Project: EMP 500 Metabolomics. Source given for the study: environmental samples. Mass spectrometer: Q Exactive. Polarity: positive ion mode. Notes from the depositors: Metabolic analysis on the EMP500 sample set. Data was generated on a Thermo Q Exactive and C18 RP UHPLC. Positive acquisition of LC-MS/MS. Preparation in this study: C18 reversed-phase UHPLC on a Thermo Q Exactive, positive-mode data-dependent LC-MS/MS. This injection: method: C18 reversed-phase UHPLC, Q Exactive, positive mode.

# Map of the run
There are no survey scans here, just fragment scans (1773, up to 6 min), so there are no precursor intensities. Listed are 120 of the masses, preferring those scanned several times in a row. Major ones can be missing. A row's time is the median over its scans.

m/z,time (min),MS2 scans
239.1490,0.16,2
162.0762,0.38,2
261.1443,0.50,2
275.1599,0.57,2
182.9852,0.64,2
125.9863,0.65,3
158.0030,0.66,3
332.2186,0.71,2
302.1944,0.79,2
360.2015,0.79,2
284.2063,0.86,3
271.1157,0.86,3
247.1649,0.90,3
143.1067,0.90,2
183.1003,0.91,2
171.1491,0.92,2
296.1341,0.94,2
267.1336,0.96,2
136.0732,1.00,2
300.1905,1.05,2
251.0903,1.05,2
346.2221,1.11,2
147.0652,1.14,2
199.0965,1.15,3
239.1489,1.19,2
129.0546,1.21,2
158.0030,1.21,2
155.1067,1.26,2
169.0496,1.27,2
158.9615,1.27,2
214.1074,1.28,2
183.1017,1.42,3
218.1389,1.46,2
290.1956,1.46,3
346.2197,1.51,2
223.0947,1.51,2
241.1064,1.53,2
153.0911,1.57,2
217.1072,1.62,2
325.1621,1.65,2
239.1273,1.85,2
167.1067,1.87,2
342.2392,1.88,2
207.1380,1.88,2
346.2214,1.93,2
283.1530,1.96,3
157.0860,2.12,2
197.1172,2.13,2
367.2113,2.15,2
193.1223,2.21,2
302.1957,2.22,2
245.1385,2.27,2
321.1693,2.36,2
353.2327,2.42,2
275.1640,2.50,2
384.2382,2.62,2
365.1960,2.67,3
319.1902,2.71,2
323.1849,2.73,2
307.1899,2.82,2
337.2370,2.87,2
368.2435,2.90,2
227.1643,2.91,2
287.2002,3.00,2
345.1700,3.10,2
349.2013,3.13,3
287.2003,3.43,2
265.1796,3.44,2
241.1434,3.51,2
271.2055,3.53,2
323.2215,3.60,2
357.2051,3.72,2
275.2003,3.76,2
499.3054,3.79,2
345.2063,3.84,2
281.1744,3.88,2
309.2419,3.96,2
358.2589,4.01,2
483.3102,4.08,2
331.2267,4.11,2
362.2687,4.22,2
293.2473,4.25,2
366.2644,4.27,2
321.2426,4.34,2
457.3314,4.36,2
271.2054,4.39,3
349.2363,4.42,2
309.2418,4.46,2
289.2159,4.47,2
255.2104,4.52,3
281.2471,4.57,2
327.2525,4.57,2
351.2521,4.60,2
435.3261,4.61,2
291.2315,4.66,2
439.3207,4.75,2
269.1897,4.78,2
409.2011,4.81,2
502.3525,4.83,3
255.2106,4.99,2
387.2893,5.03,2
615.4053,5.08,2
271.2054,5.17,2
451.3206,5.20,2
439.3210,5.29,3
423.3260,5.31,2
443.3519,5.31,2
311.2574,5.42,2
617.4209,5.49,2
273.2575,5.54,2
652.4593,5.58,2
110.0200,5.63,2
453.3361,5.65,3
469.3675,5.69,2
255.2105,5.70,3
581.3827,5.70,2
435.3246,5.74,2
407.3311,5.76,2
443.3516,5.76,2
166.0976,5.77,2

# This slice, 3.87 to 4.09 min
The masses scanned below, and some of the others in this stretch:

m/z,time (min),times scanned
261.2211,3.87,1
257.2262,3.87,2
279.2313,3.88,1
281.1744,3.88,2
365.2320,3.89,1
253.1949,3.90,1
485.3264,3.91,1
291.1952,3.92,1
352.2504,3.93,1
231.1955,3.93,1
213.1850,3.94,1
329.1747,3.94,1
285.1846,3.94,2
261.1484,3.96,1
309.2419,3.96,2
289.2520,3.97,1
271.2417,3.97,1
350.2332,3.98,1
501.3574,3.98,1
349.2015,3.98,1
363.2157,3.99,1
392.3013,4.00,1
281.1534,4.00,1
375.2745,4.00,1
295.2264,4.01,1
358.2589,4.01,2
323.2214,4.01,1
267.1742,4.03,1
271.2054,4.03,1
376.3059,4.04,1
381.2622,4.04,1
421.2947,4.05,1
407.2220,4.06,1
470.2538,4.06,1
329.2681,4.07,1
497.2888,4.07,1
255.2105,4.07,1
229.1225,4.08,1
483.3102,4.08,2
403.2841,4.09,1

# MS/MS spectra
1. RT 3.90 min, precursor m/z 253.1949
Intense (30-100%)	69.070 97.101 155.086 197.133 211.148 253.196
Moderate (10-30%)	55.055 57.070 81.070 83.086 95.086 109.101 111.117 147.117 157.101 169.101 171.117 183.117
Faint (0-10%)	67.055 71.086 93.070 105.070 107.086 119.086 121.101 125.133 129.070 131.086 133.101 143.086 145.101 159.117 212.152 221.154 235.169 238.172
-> Ion formula C19H25+; adduct and structure open.
Peaks: m/z 55.055 C4H7+ | m/z 57.070 C4H9+ | m/z 67.055 C5H7+ | m/z 69.070 C5H9+ | m/z 71.086 C5H11+ | m/z 81.070 C6H9+ | m/z 83.086 C6H11+ | m/z 93.070 C7H9+ | m/z 95.086 C7H11+ | m/z 97.101 C7H13+ | m/z 105.070 C8H9+ | m/z 107.086 C8H11+ | m/z 109.101 C8H13+ | m/z 111.117 C8H15+ | m/z 119.086 C9H11+ | m/z 125.133 C9H17+ | m/z 129.070 C10H9+ | m/z 143.086 C11H11+ | m/z 155.086 C12H11+ (C7H14 lost) | m/z 157.101 C12H13+ (C7H12 lost) | m/z 169.101 C13H13+ (C6H12 lost) | m/z 171.117 C13H15+ (C6H10 lost) | m/z 183.117 C14H15+ (C5H10 lost) | m/z 197.133 C15H17+ (C4H8 lost) | m/z 211.148 C16H19+ (C3H6 lost) | m/z 238.172 C18H22+• | m/z 253.196 precursor

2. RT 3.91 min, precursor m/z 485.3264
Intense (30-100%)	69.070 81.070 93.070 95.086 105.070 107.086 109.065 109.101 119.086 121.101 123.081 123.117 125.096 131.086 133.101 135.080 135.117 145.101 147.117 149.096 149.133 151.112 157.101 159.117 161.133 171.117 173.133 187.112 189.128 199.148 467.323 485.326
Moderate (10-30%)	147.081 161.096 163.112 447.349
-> Ion formula C30H45O5+; adduct and structure open. Likely class: Prenol lipids.
Peaks: m/z 69.070 C5H9+ | m/z 81.070 C6H9+ | m/z 93.070 C7H9+ | m/z 95.086 C7H11+ | m/z 105.070 C8H9+ | m/z 107.086 C8H11+ | m/z 109.065 C7H9O+ | m/z 109.101 C8H13+ | m/z 119.086 C9H11+ | m/z 123.081 C8H11O+ | m/z 125.096 C8H13O+ | m/z 135.080 C9H11O+ | m/z 147.081 C10H11O+ | m/z 149.133 C11H17+ | m/z 151.112 C10H15O+ | m/z 157.101 C12H13+ | m/z 161.096 C11H13O+ | m/z 161.133 C12H17+ | m/z 163.112 C11H15O+ | m/z 171.117 C13H15+ | m/z 187.112 C13H15O+ | m/z 189.128 C13H17O+ | m/z 199.148 C15H19+ | m/z 485.326 precursor

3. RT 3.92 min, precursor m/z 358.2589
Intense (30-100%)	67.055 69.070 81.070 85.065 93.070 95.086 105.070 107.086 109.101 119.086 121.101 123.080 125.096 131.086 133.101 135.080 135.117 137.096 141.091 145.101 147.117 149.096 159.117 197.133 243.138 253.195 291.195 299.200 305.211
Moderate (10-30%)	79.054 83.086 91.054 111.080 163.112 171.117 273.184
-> Ion formula probably C19H36NO5+.
Peaks: m/z 67.055 C5H7+ | m/z 69.070 C5H9+ | m/z 79.054 C6H7+ | m/z 81.070 C6H9+ | m/z 83.086 C6H11+ | m/z 85.065 C5H9O+ | m/z 91.054 C7H7+ | m/z 93.070 C7H9+ | m/z 95.086 C7H11+ | m/z 105.070 C8H9+ | m/z 107.086 C8H11+ | m/z 109.101 C8H13+ | m/z 111.080 C7H11O+ | m/z 119.086 C9H11+ | m/z 123.080 C8H11O+ | m/z 125.096 C8H13O+ | m/z 135.080 C9H11O+ | m/z 137.096 C9H13O+ | m/z 141.091 C8H13O2+ | m/z 163.112 C11H15O+ | m/z 171.117 C13H15+ | m/z 273.184 C18H25O2+ | m/z 291.195 C18H27O3+ | m/z 305.211 C19H29O3+ (2 H2O + NH3 lost)

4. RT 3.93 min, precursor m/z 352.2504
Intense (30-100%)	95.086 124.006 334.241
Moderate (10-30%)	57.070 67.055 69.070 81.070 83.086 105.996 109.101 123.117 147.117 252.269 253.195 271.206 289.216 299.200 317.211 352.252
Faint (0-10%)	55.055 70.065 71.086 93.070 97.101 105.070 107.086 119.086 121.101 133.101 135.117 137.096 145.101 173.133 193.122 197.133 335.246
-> Likely formula C17H37NO4S ([M+H]+, ion C17H38NO4S+).
Peaks: m/z 55.055 C4H7+ | m/z 57.070 C4H9+ | m/z 67.055 C5H7+ | m/z 69.070 C5H9+ | m/z 70.065 C4H8N+ | m/z 71.086 C5H11+ | m/z 81.070 C6H9+ | m/z 83.086 C6H11+ | m/z 93.070 C7H9+ | m/z 95.086 C7H11+ | m/z 97.101 C7H13+ | m/z 105.070 C8H9+ | m/z 105.996 C2H4NO2S+ | m/z 107.086 C8H11+ | m/z 109.101 C8H13+ | m/z 119.086 C9H11+ | m/z 124.006 C2H6NO3S+ | m/z 137.096 C9H13O+ | m/z 193.122 C12H17O2+ | m/z 252.269 C17H34N+ | m/z 334.241 C17H36NO3S+ (H2O lost) | m/z 352.252 precursor

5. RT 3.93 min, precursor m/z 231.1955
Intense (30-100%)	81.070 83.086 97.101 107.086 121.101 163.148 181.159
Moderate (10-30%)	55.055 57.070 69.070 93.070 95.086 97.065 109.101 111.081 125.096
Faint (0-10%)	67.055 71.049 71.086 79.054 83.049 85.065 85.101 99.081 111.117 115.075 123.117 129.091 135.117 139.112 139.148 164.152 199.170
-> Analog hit: 12-Hydroxy lauric acid | O=C(O)CCCCCCCCCCCO | [M+H]+ | delta +14.0157 | +CH2. Formula C13H26O3, [M+H]+. Reads as one more CH2 (methylated form or homolog).
Peaks: m/z 55.055 C4H7+ | m/z 57.070 C4H9+ | m/z 67.055 C5H7+ | m/z 69.070 C5H9+ | m/z 71.049 C4H7O+ | m/z 71.086 C5H11+ | m/z 79.054 C6H7+ | m/z 81.070 C6H9+ | m/z 83.049 C5H7O+ | m/z 83.086 C6H11+ | m/z 85.065 C5H9O+ | m/z 85.101 C6H13+ | m/z 93.070 C7H9+ | m/z 95.086 C7H11+ | m/z 97.065 C6H9O+ | m/z 97.101 C7H13+ | m/z 99.081 C6H11O+ | m/z 107.086 C8H11+ | m/z 109.101 C8H13+ | m/z 111.081 C7H11O+ | m/z 111.117 C8H15+ | m/z 115.075 C6H11O2+ | m/z 125.096 C8H13O+ | m/z 129.091 C7H13O2+ | m/z 139.148 C10H19+ (C3H8O3 lost) | m/z 163.148 C12H19+ | m/z 181.159 C12H21O+ | m/z 199.170 C12H23O2+ (CH4O lost)

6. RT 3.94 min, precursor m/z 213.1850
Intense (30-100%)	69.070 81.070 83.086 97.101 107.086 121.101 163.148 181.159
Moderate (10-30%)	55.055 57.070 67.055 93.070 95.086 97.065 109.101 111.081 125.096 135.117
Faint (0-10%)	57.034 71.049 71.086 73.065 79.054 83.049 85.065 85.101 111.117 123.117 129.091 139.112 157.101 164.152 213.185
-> Elutes with scan 5, and together they fit one molecule, C13H26O3, as [M+H]+ there and [M+H-H2O]+ here. That would make the ion C13H25O2+.
Peaks: m/z 55.055 C4H7+ | m/z 57.034 C3H5O+ | m/z 57.070 C4H9+ | m/z 67.055 C5H7+ | m/z 69.070 C5H9+ | m/z 71.049 C4H7O+ | m/z 71.086 C5H11+ | m/z 73.065 C4H9O+ | m/z 79.054 C6H7+ | m/z 81.070 C6H9+ | m/z 83.049 C5H7O+ | m/z 83.086 C6H11+ | m/z 85.065 C5H9O+ | m/z 85.101 C6H13+ | m/z 93.070 C7H9+ | m/z 95.086 C7H11+ | m/z 97.065 C6H9O+ | m/z 97.101 C7H13+ | m/z 107.086 C8H11+ | m/z 109.101 C8H13+ | m/z 111.081 C7H11O+ | m/z 111.117 C8H15+ | m/z 125.096 C8H13O+ (C5H12O lost) | m/z 129.091 C7H13O2+ (C6H12 lost) | m/z 139.112 C9H15O+ (C4H10O lost) | m/z 163.148 C12H19+ | m/z 181.159 C12H21O+ (CH4O lost) | m/z 213.185 precursor

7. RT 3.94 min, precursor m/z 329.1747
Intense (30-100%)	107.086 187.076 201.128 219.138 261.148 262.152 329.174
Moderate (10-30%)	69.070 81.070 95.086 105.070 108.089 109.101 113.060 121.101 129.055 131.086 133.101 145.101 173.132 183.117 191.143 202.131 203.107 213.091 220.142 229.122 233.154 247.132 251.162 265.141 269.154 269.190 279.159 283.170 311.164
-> Ion formula C20H25O4+; adduct and structure open.
Peaks: m/z 69.070 C5H9+ | m/z 81.070 C6H9+ | m/z 95.086 C7H11+ | m/z 105.070 C8H9+ | m/z 107.086 C8H11+ | m/z 109.101 C8H13+ | m/z 113.060 C6H9O2+ | m/z 129.055 C6H9O3+ | m/z 183.117 C14H15+ | m/z 187.076 C12H11O2+ | m/z 191.143 C13H19O+ | m/z 201.128 C14H17O+ | m/z 203.107 C13H15O2+ | m/z 213.091 C14H13O2+ | m/z 219.138 C14H19O2+ | m/z 229.122 C15H17O2+ | m/z 233.154 C15H21O2+ (C5H4O2 lost) | m/z 247.132 C15H19O3+ (C5H6O lost) | m/z 261.148 C16H21O3+ (C4H4O lost) | m/z 269.154 C18H21O2+ (C2H4O2 lost) | m/z 279.159 C16H23O4+ (C4H2 lost) | m/z 283.170 C19H23O2+ (CH2O2 lost) | m/z 311.164 C20H23O3+ (H2O lost) | m/z 329.174 precursor

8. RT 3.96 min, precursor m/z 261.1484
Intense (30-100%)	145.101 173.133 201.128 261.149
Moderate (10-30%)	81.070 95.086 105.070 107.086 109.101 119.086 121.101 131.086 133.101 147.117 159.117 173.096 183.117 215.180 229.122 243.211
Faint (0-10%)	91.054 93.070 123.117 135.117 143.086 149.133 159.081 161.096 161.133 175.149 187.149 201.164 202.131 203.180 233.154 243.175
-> Ion formula C16H21O3+; adduct and structure open.
Peaks: m/z 81.070 C6H9+ | m/z 91.054 C7H7+ | m/z 93.070 C7H9+ | m/z 95.086 C7H11+ | m/z 105.070 C8H9+ | m/z 107.086 C8H11+ | m/z 109.101 C8H13+ | m/z 119.086 C9H11+ | m/z 143.086 C11H11+ | m/z 149.133 C11H17+ | m/z 159.081 C11H11O+ | m/z 161.096 C11H13O+ | m/z 161.133 C12H17+ | m/z 173.096 C12H13O+ (C4H8O2 lost) | m/z 175.149 C13H19+ (C3H2O3 lost) | m/z 183.117 C14H15+ (C2H6O3 lost) | m/z 187.149 C14H19+ (C2H2O3 lost) | m/z 201.128 C14H17O+ (C2H4O2 lost) | m/z 229.122 C15H17O2+ (CH4O lost) | m/z 233.154 C15H21O2+ (CO lost) | m/z 261.149 precursor

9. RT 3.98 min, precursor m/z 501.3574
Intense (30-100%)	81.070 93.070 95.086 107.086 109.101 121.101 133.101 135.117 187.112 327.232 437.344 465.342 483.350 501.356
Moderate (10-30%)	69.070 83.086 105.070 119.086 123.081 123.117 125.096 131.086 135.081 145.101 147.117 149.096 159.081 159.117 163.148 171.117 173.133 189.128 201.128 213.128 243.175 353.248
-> Likely formula C31H48O5 ([M+H]+, ion C31H49O5+).
Peaks: m/z 69.070 C5H9+ | m/z 81.070 C6H9+ | m/z 83.086 C6H11+ | m/z 93.070 C7H9+ | m/z 95.086 C7H11+ | m/z 105.070 C8H9+ | m/z 107.086 C8H11+ | m/z 109.101 C8H13+ | m/z 119.086 C9H11+ | m/z 123.081 C8H11O+ | m/z 125.096 C8H13O+ | m/z 135.081 C9H11O+ | m/z 159.081 C11H11O+ | m/z 163.148 C12H19+ | m/z 171.117 C13H15+ | m/z 187.112 C13H15O+ | m/z 189.128 C13H17O+ | m/z 201.128 C14H17O+ | m/z 213.128 C15H17O+ | m/z 243.175 C17H23O+ | m/z 327.232 C22H31O2+ | m/z 353.248 C24H33O2+ | m/z 437.344 C30H45O2+ (CH2O2 + H2O lost) | m/z 483.350 C31H47O4+ (H2O lost) | m/z 501.356 precursor

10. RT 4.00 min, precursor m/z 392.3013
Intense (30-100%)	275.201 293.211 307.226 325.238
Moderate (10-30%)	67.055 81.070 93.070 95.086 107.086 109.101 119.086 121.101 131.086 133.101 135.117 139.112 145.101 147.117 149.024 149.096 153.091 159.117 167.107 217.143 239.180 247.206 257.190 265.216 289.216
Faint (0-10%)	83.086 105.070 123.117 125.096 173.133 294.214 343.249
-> Likely formula C20H38O6 ([M+NH4]+, ion C20H42NO6+). Likely class: Fatty Acyls.
Chance of each structure for C20H38O6 [M+NH4]+: Dimethyl (+/-)-phloionate, COC(=O)CCCCCCCC(O)C(O)CCCCCCCC(=O)OC 0.20 | not listed 0.80
Peaks: m/z 67.055 C5H7+ | m/z 81.070 C6H9+ | m/z 83.086 C6H11+ | m/z 93.070 C7H9+ | m/z 95.086 C7H11+ | m/z 105.070 C8H9+ | m/z 107.086 C8H11+ | m/z 109.101 C8H13+ | m/z 119.086 C9H11+ | m/z 125.096 C8H13O+ | m/z 139.112 C9H15O+ | m/z 153.091 C9H13O2+ | m/z 167.107 C10H15O2+ | m/z 217.143 C11H21O4+ | m/z 247.206 C17H27O+ | m/z 265.216 C17H29O2+ | m/z 275.201 C18H27O2+ | m/z 289.216 C19H29O2+ | m/z 293.211 C18H29O3+ | m/z 307.226 C19H31O3+ | m/z 325.238 C19H33O4+ | m/z 343.249 C19H35O5+

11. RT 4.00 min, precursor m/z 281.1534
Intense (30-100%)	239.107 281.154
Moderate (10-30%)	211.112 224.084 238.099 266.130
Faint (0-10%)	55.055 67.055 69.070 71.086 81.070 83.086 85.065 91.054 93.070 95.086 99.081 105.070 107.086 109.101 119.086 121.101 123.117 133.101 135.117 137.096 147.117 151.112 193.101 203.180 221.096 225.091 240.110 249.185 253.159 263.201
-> Ion formula C19H21O2+; adduct and structure open.
Peaks: m/z 67.055 C5H7+ | m/z 69.070 C5H9+ | m/z 71.086 C5H11+ | m/z 81.070 C6H9+ | m/z 83.086 C6H11+ | m/z 85.065 C5H9O+ | m/z 91.054 C7H7+ | m/z 93.070 C7H9+ | m/z 95.086 C7H11+ | m/z 99.081 C6H11O+ | m/z 105.070 C8H9+ | m/z 107.086 C8H11+ | m/z 109.101 C8H13+ | m/z 119.086 C9H11+ | m/z 151.112 C10H15O+ | m/z 193.101 C15H13+ (C4H8O2 lost) | m/z 211.112 C15H15O+ (C4H6O lost) | m/z 221.096 C16H13O+ (C3H8O lost) | m/z 224.084 C15H12O2+• | m/z 225.091 C15H13O2+ (C4H8 lost) | m/z 238.099 C16H14O2+• | m/z 239.107 C16H15O2+ (C3H6 lost) | m/z 266.130 C18H18O2+• | m/z 281.154 precursor

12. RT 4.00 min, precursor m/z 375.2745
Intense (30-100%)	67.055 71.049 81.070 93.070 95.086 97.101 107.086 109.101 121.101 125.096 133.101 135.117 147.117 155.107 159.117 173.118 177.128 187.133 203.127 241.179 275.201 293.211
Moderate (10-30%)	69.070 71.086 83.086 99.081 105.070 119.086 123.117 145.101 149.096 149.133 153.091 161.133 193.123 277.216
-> Comes out with scan 10, and the two masses fit one molecule, C20H38O6, as [M+NH4]+ there and [M+H]+ here. So this ion is probably C20H39O6+.
Peaks: m/z 67.055 C5H7+ | m/z 69.070 C5H9+ | m/z 71.049 C4H7O+ | m/z 71.086 C5H11+ | m/z 81.070 C6H9+ | m/z 83.086 C6H11+ | m/z 93.070 C7H9+ | m/z 95.086 C7H11+ | m/z 97.101 C7H13+ | m/z 99.081 C6H11O+ | m/z 105.070 C8H9+ | m/z 107.086 C8H11+ | m/z 109.101 C8H13+ | m/z 119.086 C9H11+ | m/z 125.096 C8H13O+ | m/z 149.133 C11H17+ | m/z 153.091 C9H13O2+ | m/z 155.107 C9H15O2+ | m/z 161.133 C12H17+ | m/z 177.128 C12H17O+ | m/z 187.133 C10H19O3+ | m/z 193.123 C12H17O2+ | m/z 203.127 C10H19O4+ | m/z 275.201 C18H27O2+ | m/z 277.216 C18H29O2+ | m/z 293.211 C18H29O3+

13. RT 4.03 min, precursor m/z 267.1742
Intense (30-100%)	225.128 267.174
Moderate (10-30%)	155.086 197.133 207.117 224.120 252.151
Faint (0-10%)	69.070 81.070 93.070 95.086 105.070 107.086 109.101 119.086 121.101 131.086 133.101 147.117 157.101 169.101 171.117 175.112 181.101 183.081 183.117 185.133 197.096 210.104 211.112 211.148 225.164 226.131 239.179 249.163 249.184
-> Ion formula C19H23O+; adduct and structure open.
Peaks: m/z 69.070 C5H9+ | m/z 81.070 C6H9+ | m/z 93.070 C7H9+ | m/z 95.086 C7H11+ | m/z 105.070 C8H9+ | m/z 107.086 C8H11+ | m/z 109.101 C8H13+ | m/z 119.086 C9H11+ | m/z 155.086 C12H11+ | m/z 157.101 C12H13+ | m/z 169.101 C13H13+ (C6H10O lost) | m/z 171.117 C13H15+ (C6H8O lost) | m/z 175.112 C12H15O+ (C7H8 lost) | m/z 181.101 C14H13+ (C5H10O lost) | m/z 183.081 C13H11O+ (C6H12 lost) | m/z 183.117 C14H15+ (C5H8O lost) | m/z 185.133 C14H17+ (C5H6O lost) | m/z 197.096 C14H13O+ (C5H10 lost) | m/z 197.133 C15H17+ (C4H6O lost) | m/z 207.117 C16H15+ (C3H8O lost) | m/z 211.112 C15H15O+ (C4H8 lost) | m/z 211.148 C16H19+ (C3H4O lost) | m/z 224.120 C16H16O+• | m/z 225.128 C16H17O+ (C3H6 lost) | m/z 225.164 C17H21+ (C2H2O lost) | m/z 239.179 C18H23+ (CO lost) | m/z 249.163 C19H21+ (H2O lost) | m/z 252.151 C18H20O+• | m/z 267.174 precursor

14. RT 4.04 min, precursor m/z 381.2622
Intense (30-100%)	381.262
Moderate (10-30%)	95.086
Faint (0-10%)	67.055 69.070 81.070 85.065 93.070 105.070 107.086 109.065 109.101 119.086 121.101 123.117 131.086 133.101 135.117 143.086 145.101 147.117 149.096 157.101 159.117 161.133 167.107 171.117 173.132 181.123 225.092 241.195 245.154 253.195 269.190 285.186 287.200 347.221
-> Ion formula probably C22H37O5+. This ion alone may not settle the call.
Peaks: m/z 67.055 C5H7+ | m/z 69.070 C5H9+ | m/z 81.070 C6H9+ | m/z 85.065 C5H9O+ | m/z 93.070 C7H9+ | m/z 95.086 C7H11+ | m/z 105.070 C8H9+ | m/z 107.086 C8H11+ | m/z 109.065 C7H9O+ | m/z 109.101 C8H13+ | m/z 119.086 C9H11+ | m/z 143.086 C11H11+ | m/z 157.101 C12H13+ | m/z 161.133 C12H17+ | m/z 167.107 C10H15O2+ | m/z 171.117 C13H15+ | m/z 181.123 C11H17O2+ | m/z 253.195 C19H25+ | m/z 269.190 C19H25O+ | m/z 285.186 C19H25O2+ | m/z 287.200 C19H27O2+ | m/z 347.221 C21H31O4+ | m/z 381.262 precursor

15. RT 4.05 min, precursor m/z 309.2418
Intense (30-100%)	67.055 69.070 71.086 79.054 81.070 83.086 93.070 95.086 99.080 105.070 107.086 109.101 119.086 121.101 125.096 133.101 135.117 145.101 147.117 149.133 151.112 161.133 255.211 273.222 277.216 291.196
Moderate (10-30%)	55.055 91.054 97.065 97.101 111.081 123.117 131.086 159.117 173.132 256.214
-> Level 3: related to FA 18:2;O, with +C (+12.0000 Da). Likely C19H32O3, observed as [M+H]+. The scaffold is a hypothesis.
Peaks: m/z 55.055 C4H7+ | m/z 67.055 C5H7+ | m/z 69.070 C5H9+ | m/z 71.086 C5H11+ | m/z 79.054 C6H7+ | m/z 81.070 C6H9+ | m/z 83.086 C6H11+ | m/z 91.054 C7H7+ | m/z 93.070 C7H9+ | m/z 95.086 C7H11+ | m/z 97.065 C6H9O+ | m/z 97.101 C7H13+ | m/z 99.080 C6H11O+ | m/z 105.070 C8H9+ | m/z 107.086 C8H11+ | m/z 109.101 C8H13+ | m/z 111.081 C7H11O+ | m/z 119.086 C9H11+ | m/z 125.096 C8H13O+ | m/z 149.133 C11H17+ | m/z 151.112 C10H15O+ | m/z 161.133 C12H17+ | m/z 255.211 C19H27+ (3 H2O lost) | m/z 273.222 C19H29O+ (2 H2O lost)

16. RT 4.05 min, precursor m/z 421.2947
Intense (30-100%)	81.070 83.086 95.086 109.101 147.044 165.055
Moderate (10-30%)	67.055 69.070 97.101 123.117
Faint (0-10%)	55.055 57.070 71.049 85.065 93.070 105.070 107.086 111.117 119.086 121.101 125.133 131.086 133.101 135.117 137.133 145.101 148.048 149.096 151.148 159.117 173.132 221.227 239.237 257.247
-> Ion formula C25H41O5+; adduct and structure open.
Peaks: m/z 55.055 C4H7+ | m/z 57.070 C4H9+ | m/z 67.055 C5H7+ | m/z 69.070 C5H9+ | m/z 71.049 C4H7O+ | m/z 81.070 C6H9+ | m/z 83.086 C6H11+ | m/z 85.065 C5H9O+ | m/z 95.086 C7H11+ | m/z 97.101 C7H13+ | m/z 107.086 C8H11+ | m/z 109.101 C8H13+ | m/z 111.117 C8H15+ | m/z 125.133 C9H17+ | m/z 137.133 C10H17+ | m/z 147.044 C9H7O2+ | m/z 165.055 C9H9O3+ | m/z 239.237 C16H31O+ | m/z 257.247 C16H33O2+

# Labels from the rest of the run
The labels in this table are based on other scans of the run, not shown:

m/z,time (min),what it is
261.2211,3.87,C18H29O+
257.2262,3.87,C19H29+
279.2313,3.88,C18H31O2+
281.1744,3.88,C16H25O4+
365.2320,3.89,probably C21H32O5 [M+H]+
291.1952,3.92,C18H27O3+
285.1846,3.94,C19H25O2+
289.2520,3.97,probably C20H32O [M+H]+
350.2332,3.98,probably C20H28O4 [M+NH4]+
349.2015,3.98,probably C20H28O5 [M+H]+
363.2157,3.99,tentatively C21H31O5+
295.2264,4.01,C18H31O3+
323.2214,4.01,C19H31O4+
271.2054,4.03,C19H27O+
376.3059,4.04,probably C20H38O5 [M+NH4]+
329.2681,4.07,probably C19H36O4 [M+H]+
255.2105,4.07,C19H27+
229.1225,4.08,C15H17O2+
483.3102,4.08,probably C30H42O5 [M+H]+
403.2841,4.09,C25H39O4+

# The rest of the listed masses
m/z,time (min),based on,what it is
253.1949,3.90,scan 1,C19H25+
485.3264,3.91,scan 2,C30H45O5+
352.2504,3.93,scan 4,probably C17H37NO4S [M+H]+
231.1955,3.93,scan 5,probably C13H26O3 [M+H]+
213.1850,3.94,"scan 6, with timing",probably [M+H-H2O]+ of the molecule that gives 231.1955 (C13H26O3)
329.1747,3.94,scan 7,C20H25O4+
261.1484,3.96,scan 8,C16H21O3+
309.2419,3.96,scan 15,probably C19H32O3 [M+H]+
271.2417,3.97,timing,probably [M+H-H2O]+ of the molecule that gives 289.2520 (C20H32O)
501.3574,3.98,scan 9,probably C31H48O5 [M+H]+
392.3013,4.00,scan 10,probably C20H38O6 [M+NH4]+
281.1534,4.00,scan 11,C19H21O2+
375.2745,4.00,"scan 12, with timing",probably [M+H]+ of the molecule that gives 392.3013 (C20H38O6)
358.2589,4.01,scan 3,tentatively C19H36NO5+
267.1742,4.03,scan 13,C19H23O+
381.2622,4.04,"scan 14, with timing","tentatively C22H37O5+, though it may just be [M+Na]+ of the molecule that gives 376.3059 (C20H38O5)"
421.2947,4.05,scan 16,C25H41O5+
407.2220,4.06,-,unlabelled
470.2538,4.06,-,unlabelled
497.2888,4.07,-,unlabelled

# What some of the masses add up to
- At 3.93 min, 2 masses probably come from one molecule, C13H26O3: 231.1955 [M+H]+ and 213.1850 [M+H-H2O]+.
- At 3.97 min, 2 masses probably come from one molecule, C20H32O: 289.2520 [M+H]+ and 271.2417 [M+H-H2O]+.
- At 4.00 min, 2 masses probably come from one molecule, C20H38O6: 392.3013 [M+NH4]+ and 375.2745 [M+H]+.